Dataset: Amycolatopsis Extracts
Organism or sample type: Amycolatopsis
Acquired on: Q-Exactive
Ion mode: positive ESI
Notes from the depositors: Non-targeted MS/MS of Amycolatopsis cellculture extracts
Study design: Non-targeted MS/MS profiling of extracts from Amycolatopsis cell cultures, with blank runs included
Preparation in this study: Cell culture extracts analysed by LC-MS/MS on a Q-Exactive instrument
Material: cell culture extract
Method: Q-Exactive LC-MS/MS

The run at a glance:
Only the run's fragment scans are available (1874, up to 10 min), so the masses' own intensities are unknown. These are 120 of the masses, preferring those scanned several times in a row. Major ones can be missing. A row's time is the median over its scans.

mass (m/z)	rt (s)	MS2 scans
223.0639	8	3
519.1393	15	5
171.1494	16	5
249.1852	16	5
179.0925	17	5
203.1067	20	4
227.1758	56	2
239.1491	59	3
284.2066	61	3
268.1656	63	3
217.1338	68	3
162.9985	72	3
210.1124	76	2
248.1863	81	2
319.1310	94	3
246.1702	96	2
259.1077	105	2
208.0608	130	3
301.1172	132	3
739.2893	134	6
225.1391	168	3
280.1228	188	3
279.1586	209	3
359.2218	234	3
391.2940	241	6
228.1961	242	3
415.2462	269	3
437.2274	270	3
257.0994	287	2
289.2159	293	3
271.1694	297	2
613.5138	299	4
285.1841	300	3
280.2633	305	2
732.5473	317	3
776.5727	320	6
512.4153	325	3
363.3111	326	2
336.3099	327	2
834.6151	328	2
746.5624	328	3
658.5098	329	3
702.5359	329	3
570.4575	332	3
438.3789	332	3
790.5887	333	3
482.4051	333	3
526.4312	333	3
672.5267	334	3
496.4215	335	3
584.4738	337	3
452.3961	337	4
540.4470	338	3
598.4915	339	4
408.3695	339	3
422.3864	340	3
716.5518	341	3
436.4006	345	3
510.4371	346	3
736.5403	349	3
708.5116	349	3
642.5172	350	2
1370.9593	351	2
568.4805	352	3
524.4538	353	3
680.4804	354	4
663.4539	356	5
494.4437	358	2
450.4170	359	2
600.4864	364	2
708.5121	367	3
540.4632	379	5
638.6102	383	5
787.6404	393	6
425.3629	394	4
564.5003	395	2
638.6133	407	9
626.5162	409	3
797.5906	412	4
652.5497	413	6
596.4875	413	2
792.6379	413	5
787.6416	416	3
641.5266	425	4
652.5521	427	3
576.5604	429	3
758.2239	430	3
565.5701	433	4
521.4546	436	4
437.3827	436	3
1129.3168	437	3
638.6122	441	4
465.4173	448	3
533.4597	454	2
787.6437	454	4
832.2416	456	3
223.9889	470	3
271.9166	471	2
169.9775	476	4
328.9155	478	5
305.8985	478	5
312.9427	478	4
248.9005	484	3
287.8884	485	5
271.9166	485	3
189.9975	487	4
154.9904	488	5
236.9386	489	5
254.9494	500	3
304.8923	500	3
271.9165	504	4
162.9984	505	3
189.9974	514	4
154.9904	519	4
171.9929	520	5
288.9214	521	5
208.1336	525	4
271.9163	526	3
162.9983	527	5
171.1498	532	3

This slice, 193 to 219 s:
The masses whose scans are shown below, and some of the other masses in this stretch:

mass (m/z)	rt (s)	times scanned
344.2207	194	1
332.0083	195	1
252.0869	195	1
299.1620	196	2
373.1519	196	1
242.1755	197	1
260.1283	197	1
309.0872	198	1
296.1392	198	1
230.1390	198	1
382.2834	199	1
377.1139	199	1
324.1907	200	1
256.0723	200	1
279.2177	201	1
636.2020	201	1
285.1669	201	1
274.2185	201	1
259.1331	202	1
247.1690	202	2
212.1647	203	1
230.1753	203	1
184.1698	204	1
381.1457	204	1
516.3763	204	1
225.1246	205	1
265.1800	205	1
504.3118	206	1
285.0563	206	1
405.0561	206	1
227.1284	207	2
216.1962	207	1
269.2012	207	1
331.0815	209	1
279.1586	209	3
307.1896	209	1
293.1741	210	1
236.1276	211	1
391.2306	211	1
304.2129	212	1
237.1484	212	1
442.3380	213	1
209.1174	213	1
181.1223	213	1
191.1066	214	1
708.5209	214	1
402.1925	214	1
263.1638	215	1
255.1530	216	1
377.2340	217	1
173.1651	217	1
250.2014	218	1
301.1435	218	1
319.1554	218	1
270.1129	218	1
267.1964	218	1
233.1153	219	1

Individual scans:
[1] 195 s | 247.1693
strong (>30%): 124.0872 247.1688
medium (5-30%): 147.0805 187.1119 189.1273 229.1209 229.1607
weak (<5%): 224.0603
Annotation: Tentative composition C16H23O2+.

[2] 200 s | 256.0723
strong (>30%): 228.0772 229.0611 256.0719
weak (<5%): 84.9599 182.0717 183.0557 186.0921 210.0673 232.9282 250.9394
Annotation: Likely formula C13H9N3O3 ([M+H]+, ion C13H10N3O3+). Confidence 0.95.
Structure candidates for C13H9N3O3 [M+H]+, most likely first:
- 1-carbamoyl-9H-pyrido[3,4-b]indole-3-carboxylic acid, NC(=O)c1nc(C(=O)O)cc2c1[nH]c1ccccc12, p=0.48
- none of these, p=0.52
Annotated peaks:
- m/z 182.0717 C11H8N3+ loss of C2H2O3
- m/z 183.0557 C11H7N2O+ loss of C2H3NO2
- m/z 210.0673 C12H8N3O+ loss of CH2O2
- m/z 228.0772 C12H10N3O2+ loss of CO
- m/z 229.0611 C12H9N2O3+ loss of HCN
- m/z 256.0719 C13H10N3O3+ (precursor)

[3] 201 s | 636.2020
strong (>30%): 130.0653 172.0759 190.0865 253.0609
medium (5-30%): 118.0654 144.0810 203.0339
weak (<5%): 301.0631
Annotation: Low-mass fragments fit 144.0810 C10H10N+, 130.0653 C9H8N+, 118.0654 C8H8N+. Commonly read as 130.0653 (indole methylene), though other structures fit. Tentative formulas, best first: C21H39N3O17P+ 0.08. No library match.

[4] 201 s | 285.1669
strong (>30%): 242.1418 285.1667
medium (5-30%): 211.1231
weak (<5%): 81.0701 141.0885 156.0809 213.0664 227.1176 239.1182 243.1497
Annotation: Low-mass fragments fit 81.0701 C6H9+. No confident formula. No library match.

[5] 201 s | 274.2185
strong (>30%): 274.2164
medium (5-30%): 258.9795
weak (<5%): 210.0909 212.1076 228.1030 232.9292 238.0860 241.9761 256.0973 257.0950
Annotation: No confident formula. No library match.

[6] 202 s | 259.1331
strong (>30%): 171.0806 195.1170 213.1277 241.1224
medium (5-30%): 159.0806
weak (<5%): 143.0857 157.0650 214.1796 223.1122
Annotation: The ion is C16H19O3+. Confidence 1.00.
Annotated peaks:
- m/z 159.0806 C11H11O+ loss of C5H8O2
- m/z 171.0806 C12H11O+ loss of C4H8O2
- m/z 195.1170 C15H15+ loss of CH2O2 + H2O
- m/z 213.1277 C15H17O+ loss of CH2O2
- m/z 241.1224 C16H17O2+ loss of H2O

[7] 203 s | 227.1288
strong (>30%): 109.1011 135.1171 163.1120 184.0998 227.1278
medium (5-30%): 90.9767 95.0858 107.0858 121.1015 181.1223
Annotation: Tentative composition C12H19O4+. Confidence 0.83.
Annotated peaks:
- m/z 95.0858 C7H11+ loss of C5H8O4
- m/z 107.0858 C8H11+ loss of C4H8O4
- m/z 109.1011 C8H13+ loss of C4H6O4
- m/z 121.1015 C9H13+ loss of C3H6O4
- m/z 135.1171 C10H15+ loss of C2H4O4
- m/z 163.1120 C11H15O+ loss of CH2O2 + H2O
- m/z 181.1223 C11H17O2+ loss of CH2O2
- m/z 227.1278 C12H19O4+ (precursor)

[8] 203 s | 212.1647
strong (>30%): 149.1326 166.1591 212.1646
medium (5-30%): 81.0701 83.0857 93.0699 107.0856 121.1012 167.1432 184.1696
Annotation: The ion is C12H22NO2+. Confidence 1.00.
Annotated peaks:
- m/z 81.0701 C6H9+ loss of C6H13NO2
- m/z 83.0857 C6H11+ loss of C6H11NO2
- m/z 93.0699 C7H9+ loss of C5H13NO2
- m/z 107.0856 C8H11+ loss of C4H11NO2
- m/z 121.1012 C9H13+ loss of C3H9NO2
- m/z 149.1326 C11H17+ loss of CH5NO2
- m/z 166.1591 C11H20N+ loss of CH2O2
- m/z 167.1432 C11H19O+ loss of CH3NO
- m/z 184.1696 C11H22NO+ loss of CO
- m/z 212.1646 C12H22NO2+ (precursor)

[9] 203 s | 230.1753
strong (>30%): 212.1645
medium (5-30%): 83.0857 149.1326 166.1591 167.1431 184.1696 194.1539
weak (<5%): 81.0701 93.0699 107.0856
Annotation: Likely formula C12H23NO3 ([M+H]+, ion C12H24NO3+). Confidence 0.98. Class: Fatty Acyls.
Structure candidates for C12H23NO3 [M+H]+, most likely first:
- 12-amino-12-oxododecanoic acid, NC(=O)CCCCCCCCCCC(=O)O (in silico), p=0.21
- none of these, p=0.79
Annotated peaks:
- m/z 81.0701 C6H9+ loss of C6H15NO3
- m/z 83.0857 C6H11+ loss of C6H13NO3
- m/z 93.0699 C7H9+
- m/z 149.1326 C11H17+
- m/z 166.1591 C11H20N+ loss of CH2O2 + H2O
- m/z 167.1431 C11H19O+ loss of CH5NO2
- m/z 184.1696 C11H22NO+ loss of CH2O2
- m/z 194.1539 C12H20NO+ loss of 2 H2O
- m/z 212.1645 C12H22NO2+ loss of H2O

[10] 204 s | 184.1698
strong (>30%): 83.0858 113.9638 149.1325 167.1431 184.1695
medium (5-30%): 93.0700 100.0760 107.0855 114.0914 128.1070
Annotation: The ion is C11H22NO+. Confidence 1.00.
Annotated peaks:
- m/z 83.0858 C6H11+ loss of C5H11NO
- m/z 93.0700 C7H9+
- m/z 100.0760 C5H10NO+ loss of C6H12
- m/z 107.0855 C8H11+
- m/z 114.0914 C6H12NO+ loss of C5H10
- m/z 128.1070 C7H14NO+ loss of C4H8
- m/z 149.1325 C11H17+ loss of H2O + NH3
- m/z 167.1431 C11H19O+ loss of NH3
- m/z 184.1695 C11H22NO+ (precursor)

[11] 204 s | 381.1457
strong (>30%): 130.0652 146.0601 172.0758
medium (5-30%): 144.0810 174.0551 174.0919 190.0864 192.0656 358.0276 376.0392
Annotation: Low-mass fragments fit 144.0810 C10H10N+, 130.0652 C9H8N+. Commonly read as 130.0652 (indole methylene), though other structures fit. Tentative formulas, best first: C21H21N2O5+ 0.26. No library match.

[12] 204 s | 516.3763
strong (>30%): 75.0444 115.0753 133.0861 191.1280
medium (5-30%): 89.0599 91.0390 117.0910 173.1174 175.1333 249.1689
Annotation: Likely formula C24H50O10 ([M+NH4]+, ion C24H54NO10+). Confidence 0.94.
Annotated peaks:
- m/z 75.0444 C3H7O2+
- m/z 89.0599 C4H9O2+
- m/z 91.0390 C3H7O3+
- m/z 115.0753 C6H11O2+
- m/z 117.0910 C6H13O2+
- m/z 133.0861 C6H13O3+
- m/z 173.1174 C9H17O3+
- m/z 175.1333 C9H19O3+
- m/z 191.1280 C9H19O4+
- m/z 249.1689 C12H25O5+

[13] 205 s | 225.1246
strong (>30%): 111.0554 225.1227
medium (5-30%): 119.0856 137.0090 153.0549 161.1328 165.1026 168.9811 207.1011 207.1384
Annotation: Mass differences fit C2H4O2 to 165.1026. Low-mass fragments fit 165.1026 C9H13N2O+, 161.1328 C12H17+, 153.0549 C8H9O3+, 119.0856 C9H11+, 111.0554 C5H7N2O+. No confident formula. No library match.

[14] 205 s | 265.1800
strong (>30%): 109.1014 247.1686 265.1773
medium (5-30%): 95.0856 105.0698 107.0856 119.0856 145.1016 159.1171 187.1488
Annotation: The ion is C16H25O3+. Confidence 0.99.
Annotated peaks:
- m/z 95.0856 C7H11+ loss of C9H14O3
- m/z 105.0698 C8H9+ loss of C8H16O3
- m/z 107.0856 C8H11+ loss of C8H14O3
- m/z 109.1014 C8H13+ loss of C8H12O3
- m/z 119.0856 C9H11+ loss of C7H14O3
- m/z 145.1016 C11H13+ loss of C5H12O3
- m/z 159.1171 C12H15+ loss of C4H10O3
- m/z 187.1488 C14H19+ loss of C2H6O3
- m/z 247.1686 C16H23O2+ loss of H2O
- m/z 265.1773 C16H25O3+ (precursor)

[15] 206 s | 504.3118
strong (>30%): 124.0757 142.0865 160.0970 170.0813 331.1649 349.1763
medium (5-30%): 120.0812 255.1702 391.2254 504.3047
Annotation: Low-mass fragments fit 142.0865 C7H12NO2+, 120.0812 C8H10N+. Commonly read as 120.0812 (phenylalanine immonium), though other structures fit. No confident formula. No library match.

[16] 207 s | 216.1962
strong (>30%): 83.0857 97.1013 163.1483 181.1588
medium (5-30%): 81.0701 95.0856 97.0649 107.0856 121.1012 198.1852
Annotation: The ion is C12H26NO2+. Confidence 1.00.
Annotated peaks:
- m/z 81.0701 C6H9+
- m/z 83.0857 C6H11+ loss of C6H15NO2
- m/z 95.0856 C7H11+
- m/z 97.0649 C6H9O+
- m/z 97.1013 C7H13+ loss of C5H13NO2
- m/z 107.0856 C8H11+
- m/z 121.1012 C9H13+
- m/z 163.1483 C12H19+ loss of 2 H2O + NH3
- m/z 181.1588 C12H21O+ loss of H2O + NH3
- m/z 198.1852 C12H24NO+ loss of H2O

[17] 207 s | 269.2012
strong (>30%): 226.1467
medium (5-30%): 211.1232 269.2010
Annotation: Likely formula C18H24N2 ([M+H]+, ion C18H25N2+). Confidence 1.00.
Structure candidates for C18H24N2 [M+H]+, most likely first:
- 4-N-phenyl-1-N,4-N-di(propan-2-yl)benzene-1,4-diamine, CC(C)Nc1ccc(N(c2ccccc2)C(C)C)cc1, p=0.20
- N-propan-2-yl-4-[4-(propan-2-ylamino)phenyl]aniline, CC(C)Nc1ccc(-c2ccc(NC(C)C)cc2)cc1, p=0.03
- none of these, p=0.77
Annotated peaks:
- m/z 211.1232 C14H15N2+ loss of C4H10
- m/z 226.1467 C15H18N2+•
- m/z 269.2010 C18H25N2+ (precursor)

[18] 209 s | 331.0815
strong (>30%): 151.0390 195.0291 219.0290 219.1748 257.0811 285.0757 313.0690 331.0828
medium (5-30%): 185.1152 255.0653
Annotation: Tentative composition C17H15O7+. Confidence 0.70.
Annotated peaks:
- m/z 151.0390 C8H7O3+ loss of C9H8O4
- m/z 195.0291 C9H7O5+ loss of C8H8O2
- m/z 219.0290 C11H7O5+ loss of C6H8O2
- m/z 255.0653 C15H11O4+ loss of C2H4O3
- m/z 257.0811 C15H13O4+ loss of C2H2O3
- m/z 285.0757 C16H13O5+ loss of CH2O2
- m/z 331.0828 C17H15O7+ (precursor)

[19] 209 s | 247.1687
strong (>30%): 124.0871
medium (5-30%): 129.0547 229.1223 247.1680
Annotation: Tentative composition C16H23O2+. Another ion of the same compound would help confirm this.

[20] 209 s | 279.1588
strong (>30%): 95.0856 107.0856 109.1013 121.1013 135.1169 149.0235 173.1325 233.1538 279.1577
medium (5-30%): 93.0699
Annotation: Likely formula C16H22O4 ([M+H]+, ion C16H23O4+). Confidence 0.84.
Annotated peaks:
- m/z 93.0699 C7H9+ loss of C9H14O4
- m/z 95.0856 C7H11+ loss of C9H12O4
- m/z 107.0856 C8H11+ loss of C8H12O4
- m/z 109.1013 C8H13+ loss of C8H10O4
- m/z 121.1013 C9H13+ loss of C7H10O4
- m/z 135.1169 C10H15+ loss of C6H8O4
- m/z 149.0235 C8H5O3+ loss of C8H18O
- m/z 173.1325 C13H17+ loss of C3H6O4
- m/z 233.1538 C15H21O2+ loss of CH2O2
- m/z 279.1577 C16H23O4+ (precursor)

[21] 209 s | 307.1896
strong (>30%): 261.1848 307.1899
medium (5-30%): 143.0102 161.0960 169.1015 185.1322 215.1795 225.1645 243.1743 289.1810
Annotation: The ion is C18H27O4+. Confidence 1.00.
Annotated peaks:
- m/z 161.0960 C11H13O+ loss of C7H14O3
- m/z 185.1322 C14H17+ loss of C4H10O4
- m/z 215.1795 C16H23+ loss of C2H4O4
- m/z 225.1645 C17H21+
- m/z 243.1743 C17H23O+ loss of CH2O2 + H2O
- m/z 261.1848 C17H25O2+ loss of CH2O2
- m/z 289.1810 C18H25O3+ loss of H2O
- m/z 307.1899 C18H27O4+ (precursor)

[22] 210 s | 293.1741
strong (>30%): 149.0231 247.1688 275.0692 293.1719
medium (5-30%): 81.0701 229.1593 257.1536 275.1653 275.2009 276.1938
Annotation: Mass differences fit 2 H2O to 257.1536, CH2O2 to 247.1688. Low-mass fragments fit 81.0701 C6H9+. No confident formula. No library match.

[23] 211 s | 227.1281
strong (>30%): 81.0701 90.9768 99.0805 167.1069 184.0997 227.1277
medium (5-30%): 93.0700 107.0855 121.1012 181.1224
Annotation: Likely formula C12H18O4 ([M+H]+, ion C12H19O4+). Confidence 0.84.
Annotated peaks:
- m/z 81.0701 C6H9+ loss of C6H10O4
- m/z 93.0700 C7H9+ loss of C5H10O4
- m/z 99.0805 C6H11O+ loss of C6H8O3
- m/z 107.0855 C8H11+ loss of C4H8O4
- m/z 121.1012 C9H13+ loss of C3H6O4
- m/z 167.1069 C10H15O2+ loss of C2H4O2
- m/z 181.1224 C11H17O2+ loss of CH2O2
- m/z 227.1277 C12H19O4+ (precursor)

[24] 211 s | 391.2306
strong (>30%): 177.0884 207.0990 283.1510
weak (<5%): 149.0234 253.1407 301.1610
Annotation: C15H30N6O6, seen as [M+H]+. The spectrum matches Hexa(methoxymethyl)melamine, COCN(COC)c1nc(N(COC)COC)nc(N(COC)COC)n1 (MSI level 2). Regioisomers cannot be ruled out by MS2.
Annotated peaks:
- m/z 177.0884 C7H9N6+
- m/z 207.0990 C8H11N6O+
- m/z 253.1407 C9H21N2O6+ loss of C6H10N4
- m/z 301.1610 C11H21N6O4+ loss of C4H10O2

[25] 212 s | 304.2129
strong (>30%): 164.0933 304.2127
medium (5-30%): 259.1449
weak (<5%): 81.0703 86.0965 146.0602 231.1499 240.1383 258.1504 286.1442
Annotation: Tentative composition C15H30NO5+. The call may need more than this one scan.

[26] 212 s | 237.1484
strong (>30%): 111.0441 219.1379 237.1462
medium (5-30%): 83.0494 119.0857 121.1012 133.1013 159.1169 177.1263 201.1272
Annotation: Likely formula C14H20O3 ([M+H]+, ion C14H21O3+). Confidence 0.89.
Annotated peaks:
- m/z 83.0494 C5H7O+ loss of C9H14O2
- m/z 111.0441 C6H7O2+ loss of C8H14O
- m/z 119.0857 C9H11+ loss of C5H10O3
- m/z 121.1012 C9H13+ loss of C5H8O3
- m/z 133.1013 C10H13+ loss of C4H8O3
- m/z 159.1169 C12H15+ loss of C2H6O3
- m/z 201.1272 C14H17O+ loss of 2 H2O
- m/z 219.1379 C14H19O2+ loss of H2O
- m/z 237.1462 C14H21O3+ (precursor)

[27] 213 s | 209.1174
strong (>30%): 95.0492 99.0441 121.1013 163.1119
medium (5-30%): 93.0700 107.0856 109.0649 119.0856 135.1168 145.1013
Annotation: The ion is C12H17O3+. Confidence 1.00.
Annotated peaks:
- m/z 93.0700 C7H9+ loss of C5H8O3
- m/z 95.0492 C6H7O+ loss of C6H10O2
- m/z 99.0441 C5H7O2+ loss of C7H10O
- m/z 107.0856 C8H11+ loss of C4H6O3
- m/z 109.0649 C7H9O+ loss of C5H8O2
- m/z 119.0856 C9H11+ loss of C3H6O3
- m/z 121.1013 C9H13+ loss of C3H4O3
- m/z 135.1168 C10H15+ loss of C2H2O3
- m/z 145.1013 C11H13+ loss of CH2O2 + H2O
- m/z 163.1119 C11H15O+ loss of CH2O2

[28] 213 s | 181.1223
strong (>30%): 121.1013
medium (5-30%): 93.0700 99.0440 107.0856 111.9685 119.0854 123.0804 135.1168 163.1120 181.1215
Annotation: The ion is C11H17O2+. Confidence 1.00.
Annotated peaks:
- m/z 93.0700 C7H9+ loss of C4H8O2
- m/z 99.0440 C5H7O2+ loss of C6H10
- m/z 107.0856 C8H11+ loss of C3H6O2
- m/z 119.0854 C9H11+ loss of C2H6O2
- m/z 121.1013 C9H13+ loss of C2H4O2
- m/z 123.0804 C8H11O+ loss of C3H6O
- m/z 135.1168 C10H15+ loss of CH2O2
- m/z 163.1120 C11H15O+ loss of H2O
- m/z 181.1215 C11H17O2+ (precursor)

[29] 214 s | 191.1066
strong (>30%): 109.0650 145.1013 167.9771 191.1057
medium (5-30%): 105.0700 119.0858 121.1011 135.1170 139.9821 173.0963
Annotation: The ion is C12H15O2+. Confidence 1.00.
Annotated peaks:
- m/z 105.0700 C8H9+ loss of C4H6O2
- m/z 109.0650 C7H9O+ loss of C5H6O
- m/z 119.0858 C9H11+ loss of C3H4O2
- m/z 121.1011 C9H13+ loss of C3H2O2
- m/z 135.1170 C10H15+ loss of C2O2
- m/z 145.1013 C11H13+ loss of CH2O2
- m/z 173.0963 C12H13O+ loss of H2O
- m/z 191.1057 C12H15O2+ (precursor)

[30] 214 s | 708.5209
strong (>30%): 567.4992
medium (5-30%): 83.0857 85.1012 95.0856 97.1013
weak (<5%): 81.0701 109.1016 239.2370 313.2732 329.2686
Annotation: The ion is C37H75NO9P+. Confidence 0.96. Class: Glycerophospholipids.
Annotated peaks:
- m/z 81.0701 C6H9+
- m/z 83.0857 C6H11+
- m/z 85.1012 C6H13+
- m/z 95.0856 C7H11+
- m/z 97.1013 C7H13+
- m/z 109.1016 C8H13+
- m/z 313.2732 C19H37O3+
- m/z 567.4992 C35H67O5+ loss of C2H8NO4P

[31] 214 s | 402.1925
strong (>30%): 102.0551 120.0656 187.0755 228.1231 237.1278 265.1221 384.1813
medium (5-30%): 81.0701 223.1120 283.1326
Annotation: Tentative composition C22H28NO6+. Confidence 0.82.
Annotated peaks:
- m/z 81.0701 C6H9+
- m/z 102.0551 C4H8NO2+
- m/z 120.0656 C4H10NO3+
- m/z 187.0755 C12H11O2+
- m/z 223.1120 C16H15O+ loss of C6H13NO5
- m/z 228.1231 C11H18NO4+ loss of C11H10O2
- m/z 237.1278 C17H17O+ loss of C5H11NO5
- m/z 265.1221 C18H17O2+ loss of C4H11NO4
- m/z 283.1326 C18H19O3+ loss of C4H9NO3
- m/z 384.1813 C22H26NO5+ loss of H2O

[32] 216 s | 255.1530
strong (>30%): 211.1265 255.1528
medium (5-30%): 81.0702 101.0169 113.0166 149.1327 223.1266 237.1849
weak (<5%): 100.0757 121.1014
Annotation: Mass differences fit CH4O to 223.1266. Tentative formulas, best first: C13H23N2OS+ 0.88. If right, neutral C13H22N2OS, [M+H]+. Assuming C13H23N2OS+: fragment formulas: 223.1266 C12H19N2S+, 211.1265 C11H19N2S+, 149.1327 C11H17+, 121.1014 C9H13+, 113.0166 C4H5N2S+, 101.0169 C3H5N2S+, 81.0702 C6H9+. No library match.

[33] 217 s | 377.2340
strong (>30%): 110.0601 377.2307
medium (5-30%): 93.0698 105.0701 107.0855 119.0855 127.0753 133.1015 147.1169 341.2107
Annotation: Tentative composition C22H33O5+. Confidence 0.52.
Annotated peaks:
- m/z 93.0698 C7H9+
- m/z 105.0701 C8H9+
- m/z 107.0855 C8H11+
- m/z 119.0855 C9H11+
- m/z 127.0753 C7H11O2+
- m/z 133.1015 C10H13+
- m/z 147.1169 C11H15+
- m/z 341.2107 C22H29O3+ loss of 2 H2O
- m/z 377.2307 C22H33O5+ (precursor)

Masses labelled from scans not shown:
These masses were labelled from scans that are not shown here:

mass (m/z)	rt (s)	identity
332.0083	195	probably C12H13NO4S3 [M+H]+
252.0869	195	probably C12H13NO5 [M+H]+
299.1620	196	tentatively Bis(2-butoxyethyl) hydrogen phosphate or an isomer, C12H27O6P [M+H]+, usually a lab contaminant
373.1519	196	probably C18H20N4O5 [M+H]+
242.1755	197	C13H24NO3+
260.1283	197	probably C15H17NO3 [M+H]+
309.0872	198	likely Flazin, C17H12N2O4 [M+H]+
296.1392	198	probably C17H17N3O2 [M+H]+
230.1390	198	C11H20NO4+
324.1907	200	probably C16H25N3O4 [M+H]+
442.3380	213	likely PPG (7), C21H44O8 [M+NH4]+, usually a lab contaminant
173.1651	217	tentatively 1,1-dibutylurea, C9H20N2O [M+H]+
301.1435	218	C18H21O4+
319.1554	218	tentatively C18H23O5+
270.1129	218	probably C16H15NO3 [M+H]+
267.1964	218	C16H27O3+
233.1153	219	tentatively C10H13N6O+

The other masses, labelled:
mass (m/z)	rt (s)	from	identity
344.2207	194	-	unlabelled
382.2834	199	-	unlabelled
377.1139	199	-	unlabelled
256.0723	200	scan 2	probably C13H9N3O3 [M+H]+
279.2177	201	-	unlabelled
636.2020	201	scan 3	unlabelled
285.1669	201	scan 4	unlabelled
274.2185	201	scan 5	unlabelled
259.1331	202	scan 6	C16H19O3+
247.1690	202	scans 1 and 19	tentatively C16H23O2+
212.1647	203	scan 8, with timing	probably [M+H-H2O]+ of the molecule that gives 230.1753 (C12H23NO3)
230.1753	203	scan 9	probably C12H23NO3 [M+H]+
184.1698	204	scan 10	C11H22NO+
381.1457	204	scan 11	unlabelled
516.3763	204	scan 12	probably C24H50O10 [M+NH4]+
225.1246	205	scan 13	unlabelled
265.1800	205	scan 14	C16H25O3+
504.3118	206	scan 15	unlabelled
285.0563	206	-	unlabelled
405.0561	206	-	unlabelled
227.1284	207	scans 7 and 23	probably C12H18O4 [M+H]+
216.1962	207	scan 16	C12H26NO2+
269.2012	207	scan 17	probably C18H24N2 [M+H]+
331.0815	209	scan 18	tentatively C17H15O7+
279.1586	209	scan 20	probably C16H22O4 [M+H]+
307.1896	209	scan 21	C18H27O4+
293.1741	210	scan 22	unlabelled
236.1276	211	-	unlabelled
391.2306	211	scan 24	putatively Hexa(methoxymethyl)melamine, C15H30N6O6 [M+H]+, usually a lab contaminant
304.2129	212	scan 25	tentatively C15H30NO5+
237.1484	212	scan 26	probably C14H20O3 [M+H]+
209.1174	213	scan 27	C12H17O3+
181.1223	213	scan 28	C11H17O2+
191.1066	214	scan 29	C12H15O2+
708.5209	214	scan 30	C37H75NO9P+
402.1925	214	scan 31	tentatively C22H28NO6+
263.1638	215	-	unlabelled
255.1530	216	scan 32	unlabelled
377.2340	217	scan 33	tentatively C22H33O5+
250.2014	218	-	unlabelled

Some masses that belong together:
- At 203 s, 2 masses probably come from one molecule, C12H23NO3: 230.1753 [M+H]+ and 212.1647 [M+H-H2O]+.